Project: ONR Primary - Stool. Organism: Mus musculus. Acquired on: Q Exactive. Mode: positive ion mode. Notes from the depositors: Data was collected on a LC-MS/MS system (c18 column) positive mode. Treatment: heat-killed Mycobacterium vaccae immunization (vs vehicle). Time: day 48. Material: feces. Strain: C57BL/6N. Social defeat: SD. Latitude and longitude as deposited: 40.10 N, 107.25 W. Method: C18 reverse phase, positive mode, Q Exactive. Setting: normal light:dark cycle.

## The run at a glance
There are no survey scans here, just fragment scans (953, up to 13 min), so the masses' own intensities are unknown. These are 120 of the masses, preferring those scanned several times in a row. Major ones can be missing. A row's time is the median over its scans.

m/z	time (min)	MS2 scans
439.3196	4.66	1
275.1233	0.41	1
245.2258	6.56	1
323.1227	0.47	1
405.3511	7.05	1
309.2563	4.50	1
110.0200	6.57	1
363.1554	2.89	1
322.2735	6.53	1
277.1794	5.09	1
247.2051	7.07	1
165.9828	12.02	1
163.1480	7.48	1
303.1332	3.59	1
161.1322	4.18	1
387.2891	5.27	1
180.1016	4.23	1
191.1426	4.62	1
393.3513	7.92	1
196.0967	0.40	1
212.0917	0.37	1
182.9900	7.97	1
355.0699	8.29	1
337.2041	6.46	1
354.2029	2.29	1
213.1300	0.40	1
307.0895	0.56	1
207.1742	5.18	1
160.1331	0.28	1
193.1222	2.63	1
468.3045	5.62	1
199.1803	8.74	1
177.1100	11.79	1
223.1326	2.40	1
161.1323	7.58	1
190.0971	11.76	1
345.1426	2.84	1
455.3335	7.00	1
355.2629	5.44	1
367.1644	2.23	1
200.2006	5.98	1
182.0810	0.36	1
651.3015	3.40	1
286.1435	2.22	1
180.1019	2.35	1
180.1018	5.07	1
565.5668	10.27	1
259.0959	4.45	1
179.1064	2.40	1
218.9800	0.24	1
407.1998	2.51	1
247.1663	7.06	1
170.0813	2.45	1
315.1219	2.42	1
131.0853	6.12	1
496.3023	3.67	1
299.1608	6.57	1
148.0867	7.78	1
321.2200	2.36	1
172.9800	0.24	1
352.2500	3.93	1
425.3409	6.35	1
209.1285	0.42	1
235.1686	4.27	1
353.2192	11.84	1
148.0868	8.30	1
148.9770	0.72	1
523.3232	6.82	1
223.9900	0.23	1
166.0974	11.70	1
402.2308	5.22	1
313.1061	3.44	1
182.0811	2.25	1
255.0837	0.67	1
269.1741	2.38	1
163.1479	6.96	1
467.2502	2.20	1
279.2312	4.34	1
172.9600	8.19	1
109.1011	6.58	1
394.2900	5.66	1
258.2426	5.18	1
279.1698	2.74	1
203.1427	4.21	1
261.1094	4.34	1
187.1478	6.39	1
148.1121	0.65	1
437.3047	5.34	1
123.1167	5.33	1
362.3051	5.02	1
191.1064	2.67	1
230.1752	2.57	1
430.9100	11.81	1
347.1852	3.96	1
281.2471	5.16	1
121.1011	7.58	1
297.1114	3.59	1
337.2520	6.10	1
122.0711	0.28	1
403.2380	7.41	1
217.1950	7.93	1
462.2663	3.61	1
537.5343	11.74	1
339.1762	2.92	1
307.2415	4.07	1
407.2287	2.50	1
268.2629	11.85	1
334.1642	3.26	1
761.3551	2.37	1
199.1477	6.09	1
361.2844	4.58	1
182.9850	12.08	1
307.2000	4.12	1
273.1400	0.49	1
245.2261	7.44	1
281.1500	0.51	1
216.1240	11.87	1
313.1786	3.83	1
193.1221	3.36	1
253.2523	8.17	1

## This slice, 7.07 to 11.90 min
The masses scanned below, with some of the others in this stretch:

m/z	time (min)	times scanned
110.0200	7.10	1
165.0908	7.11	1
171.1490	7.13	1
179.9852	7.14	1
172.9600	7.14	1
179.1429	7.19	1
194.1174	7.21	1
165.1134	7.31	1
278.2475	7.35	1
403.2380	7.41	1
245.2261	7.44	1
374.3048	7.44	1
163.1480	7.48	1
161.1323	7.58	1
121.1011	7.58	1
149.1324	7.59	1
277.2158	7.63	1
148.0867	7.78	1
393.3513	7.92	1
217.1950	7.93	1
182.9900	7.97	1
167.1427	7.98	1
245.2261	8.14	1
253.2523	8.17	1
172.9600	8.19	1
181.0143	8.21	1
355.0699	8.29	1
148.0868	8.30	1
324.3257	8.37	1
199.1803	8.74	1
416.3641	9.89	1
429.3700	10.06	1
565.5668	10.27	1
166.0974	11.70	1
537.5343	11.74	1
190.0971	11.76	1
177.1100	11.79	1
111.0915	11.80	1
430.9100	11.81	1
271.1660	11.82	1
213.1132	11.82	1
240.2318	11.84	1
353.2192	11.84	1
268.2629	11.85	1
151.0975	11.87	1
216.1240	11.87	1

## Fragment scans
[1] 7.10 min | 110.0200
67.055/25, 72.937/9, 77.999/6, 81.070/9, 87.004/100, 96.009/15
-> No confident match or formula.

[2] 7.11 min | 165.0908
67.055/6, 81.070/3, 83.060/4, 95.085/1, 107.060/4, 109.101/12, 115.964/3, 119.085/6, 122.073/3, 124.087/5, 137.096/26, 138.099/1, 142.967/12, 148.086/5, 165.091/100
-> Tentatively Duroquinone, CC1=C(C)C(=O)C(C)=C(C)C1=O (C10H12O2, [M+H]+).
Assigned peaks: 67.055 C5H7+ (loss of C5H6O2); 81.070 C6H9+ (loss of C4H4O2); 95.085 C7H11+ (loss of C3H2O2); 109.101 C8H13+ (loss of C2O2); 119.085 C9H11+ (loss of CH2O2); 122.073 C8H10O+•; 137.096 C9H13O+ (loss of CO); 165.091 C10H13O2+ (precursor)
Chance of each structure for C10H12O2 [M+H]+: Duroquinone, CC1=C(C)C(=O)C(C)=C(C)C1=O 63%; something else 37%

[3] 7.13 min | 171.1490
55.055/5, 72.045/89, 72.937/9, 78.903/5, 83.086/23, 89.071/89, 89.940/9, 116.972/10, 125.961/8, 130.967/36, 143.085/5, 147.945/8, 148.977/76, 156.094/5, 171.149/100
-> Tentatively 3-Cyclohexyl-1,1-dimethylurea, CN(C)C(=O)NC1CCCCC1 or a related isomer (C9H18N2O, [M+H]+).
Assigned peaks: 55.055 C4H7+ (loss of C5H12N2O); 72.045 C3H6NO+ (loss of C6H13N); 83.086 C6H11+ (loss of C3H8N2O); 89.071 C3H9N2O+ (loss of C6H10); 171.149 C9H19N2O+ (precursor)
Chance of each structure for C9H18N2O [M+H]+: 3-Cyclohexyl-1,1-dimethylurea, CN(C)C(=O)NC1CCCCC1 46%; something else 54%

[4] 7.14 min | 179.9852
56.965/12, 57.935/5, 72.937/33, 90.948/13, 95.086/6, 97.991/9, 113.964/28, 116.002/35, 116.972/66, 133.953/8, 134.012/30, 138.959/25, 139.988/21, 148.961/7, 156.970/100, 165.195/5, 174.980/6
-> Probably not a sample metabolite as such: iron adduct ion, FeC5H6N3O+.

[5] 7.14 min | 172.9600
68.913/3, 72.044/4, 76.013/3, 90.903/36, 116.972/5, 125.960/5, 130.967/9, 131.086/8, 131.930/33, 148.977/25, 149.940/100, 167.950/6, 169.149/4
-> Likely inorganic or metal-containing ion.

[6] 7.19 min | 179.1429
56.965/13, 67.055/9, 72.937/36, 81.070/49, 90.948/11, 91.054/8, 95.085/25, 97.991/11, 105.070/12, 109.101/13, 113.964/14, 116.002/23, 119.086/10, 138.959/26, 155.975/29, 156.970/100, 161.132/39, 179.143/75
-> Ion C12H19O+, likely [M+H]+ of C12H18O; structure open.

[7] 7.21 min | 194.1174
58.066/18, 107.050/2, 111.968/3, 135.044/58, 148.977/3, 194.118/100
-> Tentatively (4-carboxyphenyl)methyl-trimethylazanium, C[N+](C)(C)Cc1ccc(C(=O)O)cc1 (C11H16NO2, [M]+).
Assigned peaks: 58.066 C3H8N+ (loss of C8H8O2); 135.044 C8H7O2+ (loss of C3H9N); 194.118 C11H16NO2+ (precursor)
Chance of each structure for C11H16NO2 [M]+: (4-carboxyphenyl)methyl-trimethylazanium, C[N+](C)(C)Cc1ccc(C(=O)O)cc1 58%; (3-carboxyphenyl)methyl-trimethylazanium, C[N+](C)(C)Cc1cccc(C(=O)O)c1 6%; something else 36%

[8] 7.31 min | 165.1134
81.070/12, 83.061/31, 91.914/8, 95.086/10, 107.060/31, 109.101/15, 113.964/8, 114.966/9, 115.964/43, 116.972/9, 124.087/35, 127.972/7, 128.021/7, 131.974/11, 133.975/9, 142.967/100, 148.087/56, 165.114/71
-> Best ion formula, uncertain: C8H13N4+.

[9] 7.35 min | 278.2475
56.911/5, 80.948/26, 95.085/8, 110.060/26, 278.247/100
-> Best ion formula, uncertain: C18H32NO+.
Assigned peaks: 95.085 C7H11+ (loss of C11H21NO); 110.060 C6H8NO+ (loss of C12H24); 278.247 C18H32NO+ (precursor)
Chance of each structure for C18H31NO [M+H]+: 4-dodecoxyaniline, CCCCCCCCCCCCOc1ccc(N)cc1 35%; something else 65%

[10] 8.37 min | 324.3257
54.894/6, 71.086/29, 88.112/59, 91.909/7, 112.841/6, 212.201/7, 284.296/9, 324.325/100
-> Ion formula C21H42NO+; adduct and structure open.
Assigned peaks: 71.086 C5H11+; 88.112 C5H14N+; 212.201 C13H26NO+ (loss of C8H16); 324.325 C21H42NO+ (precursor)

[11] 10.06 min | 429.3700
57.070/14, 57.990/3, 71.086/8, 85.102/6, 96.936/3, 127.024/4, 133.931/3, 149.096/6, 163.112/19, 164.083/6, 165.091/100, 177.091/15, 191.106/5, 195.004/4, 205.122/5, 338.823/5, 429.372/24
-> Ion formula C29H49O2+; adduct and structure open. Likely class: Prenol lipids.
Assigned peaks: 57.070 C4H9+; 71.086 C5H11+; 85.102 C6H13+; 149.096 C10H13O+; 163.112 C11H15O+; 165.091 C10H13O2+; 177.091 C11H13O2+; 191.106 C12H15O2+; 205.122 C13H17O2+; 429.372 C29H49O2+ (precursor)
Chance of each structure for C29H48O2 [M+H]+: Cc1c(C)c2c(c(C)c1O)CCC(C)(C=CCC(C)CCCC(C)CCCC(C)C)O2 26%; something else 74%

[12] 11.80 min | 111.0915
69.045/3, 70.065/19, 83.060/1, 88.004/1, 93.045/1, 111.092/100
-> Ion formula C6H11N2+; adduct and structure open.
Assigned peaks: 69.045 C3H5N2+ (loss of C3H6); 70.065 C4H8N+ (loss of C2H3N); 83.060 C4H7N2+ (loss of C2H4); 111.092 C6H11N2+ (precursor)

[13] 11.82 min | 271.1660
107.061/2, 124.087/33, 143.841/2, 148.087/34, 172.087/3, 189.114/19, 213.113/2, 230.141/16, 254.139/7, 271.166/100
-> Best ion formula, uncertain: C14H19N6+.
Assigned peaks: 107.061 C6H7N2+ (loss of C8H12N4); 124.087 C6H10N3+ (loss of C8H9N3); 148.087 C8H10N3+ (loss of C6H9N3); 172.087 C10H10N3+ (loss of C4H9N3); 189.114 C10H13N4+ (loss of C4H6N2); 213.113 C12H13N4+ (loss of C2H6N2); 230.141 C12H16N5+ (loss of C2H3N); 254.139 C14H16N5+ (loss of NH3); 271.166 C14H19N6+ (precursor)

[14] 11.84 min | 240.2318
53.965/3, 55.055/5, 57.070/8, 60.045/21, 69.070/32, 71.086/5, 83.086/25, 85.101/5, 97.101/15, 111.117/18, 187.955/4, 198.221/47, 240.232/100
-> Ion formula C15H30NO+; adduct and structure open.
Assigned peaks: 55.055 C4H7+ (loss of C11H23NO); 57.070 C4H9+ (loss of C11H21NO); 60.045 C2H6NO+ (loss of C13H24); 69.070 C5H9+ (loss of C10H21NO); 71.086 C5H11+ (loss of C10H19NO); 83.086 C6H11+ (loss of C9H19NO); 85.101 C6H13+ (loss of C9H17NO); 97.101 C7H13+ (loss of C8H17NO); 111.117 C8H15+ (loss of C7H15NO); 198.221 C13H28N+ (loss of C2H2O); 240.232 C15H30NO+ (precursor)

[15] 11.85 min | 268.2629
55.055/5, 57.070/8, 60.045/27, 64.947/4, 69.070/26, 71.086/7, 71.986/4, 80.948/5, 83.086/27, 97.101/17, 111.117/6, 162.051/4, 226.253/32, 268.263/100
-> Ion formula C17H34NO+; adduct and structure open.
Assigned peaks: 55.055 C4H7+; 57.070 C4H9+; 60.045 C2H6NO+; 69.070 C5H9+ (loss of C12H25NO); 71.086 C5H11+ (loss of C12H23NO); 83.086 C6H11+ (loss of C11H23NO); 97.101 C7H13+ (loss of C10H21NO); 111.117 C8H15+ (loss of C9H19NO); 226.253 C15H32N+ (loss of C2H2O); 268.263 C17H34NO+ (precursor)

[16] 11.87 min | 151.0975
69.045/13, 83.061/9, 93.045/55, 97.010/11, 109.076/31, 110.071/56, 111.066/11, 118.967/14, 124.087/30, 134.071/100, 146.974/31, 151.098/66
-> Best ion formula, uncertain: C7H11N4+.
Assigned peaks: 69.045 C3H5N2+ (loss of C4H6N2); 83.061 C4H7N2+ (loss of C3H4N2); 93.045 C5H5N2+ (loss of C2H6N2); 109.076 C6H9N2+ (loss of CH2N2); 110.071 C5H8N3+ (loss of C2H3N); 111.066 C4H7N4+ (loss of C3H4); 124.087 C6H10N3+ (loss of HCN); 134.071 C7H8N3+ (loss of NH3); 151.098 C7H11N4+ (precursor)

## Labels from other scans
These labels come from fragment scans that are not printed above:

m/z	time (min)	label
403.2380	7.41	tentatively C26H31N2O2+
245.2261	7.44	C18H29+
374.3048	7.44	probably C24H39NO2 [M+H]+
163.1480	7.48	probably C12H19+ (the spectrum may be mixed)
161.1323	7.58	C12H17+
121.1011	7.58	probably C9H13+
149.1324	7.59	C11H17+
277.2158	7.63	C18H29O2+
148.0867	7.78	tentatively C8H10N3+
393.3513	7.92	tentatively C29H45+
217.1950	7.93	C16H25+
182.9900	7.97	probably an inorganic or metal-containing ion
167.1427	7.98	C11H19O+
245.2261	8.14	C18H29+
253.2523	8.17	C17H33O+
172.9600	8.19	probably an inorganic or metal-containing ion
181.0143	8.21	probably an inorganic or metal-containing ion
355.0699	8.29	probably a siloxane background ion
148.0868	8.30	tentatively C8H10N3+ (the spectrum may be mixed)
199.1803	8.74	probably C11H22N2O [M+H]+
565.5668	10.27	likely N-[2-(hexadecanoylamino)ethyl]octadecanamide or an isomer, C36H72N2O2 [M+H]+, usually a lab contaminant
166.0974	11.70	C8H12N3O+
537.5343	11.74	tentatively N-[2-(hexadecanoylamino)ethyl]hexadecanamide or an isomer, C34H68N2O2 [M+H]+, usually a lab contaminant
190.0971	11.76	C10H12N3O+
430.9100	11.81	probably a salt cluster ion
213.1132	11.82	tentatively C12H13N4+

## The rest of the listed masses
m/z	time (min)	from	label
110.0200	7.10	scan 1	unassigned
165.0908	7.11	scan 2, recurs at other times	tentatively Duroquinone, C10H12O2 [M+H]+ (perhaps background, or a peak's tail)
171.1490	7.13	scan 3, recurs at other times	tentatively 3-Cyclohexyl-1,1-dimethylurea or an isomer, C9H18N2O [M+H]+ (perhaps background, or a peak's tail)
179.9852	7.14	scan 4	probably an iron adduct ion
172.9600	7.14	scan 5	probably an inorganic or metal-containing ion
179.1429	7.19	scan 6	probably C12H18O [M+H]+
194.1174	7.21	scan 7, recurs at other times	tentatively (4-carboxyphenyl)methyl-trimethylazanium, C11H16NO2 [M]+, usually a lab contaminant (perhaps background, or a peak's tail)
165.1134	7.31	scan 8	tentatively C8H13N4+
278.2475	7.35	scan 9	tentatively C18H32NO+
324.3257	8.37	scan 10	C21H42NO+
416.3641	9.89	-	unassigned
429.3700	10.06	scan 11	C29H49O2+
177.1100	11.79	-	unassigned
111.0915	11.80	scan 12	C6H11N2+
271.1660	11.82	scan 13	tentatively C14H19N6+
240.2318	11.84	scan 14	C15H30NO+
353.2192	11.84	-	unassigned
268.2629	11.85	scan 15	C17H34NO+
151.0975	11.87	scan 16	tentatively C7H11N4+
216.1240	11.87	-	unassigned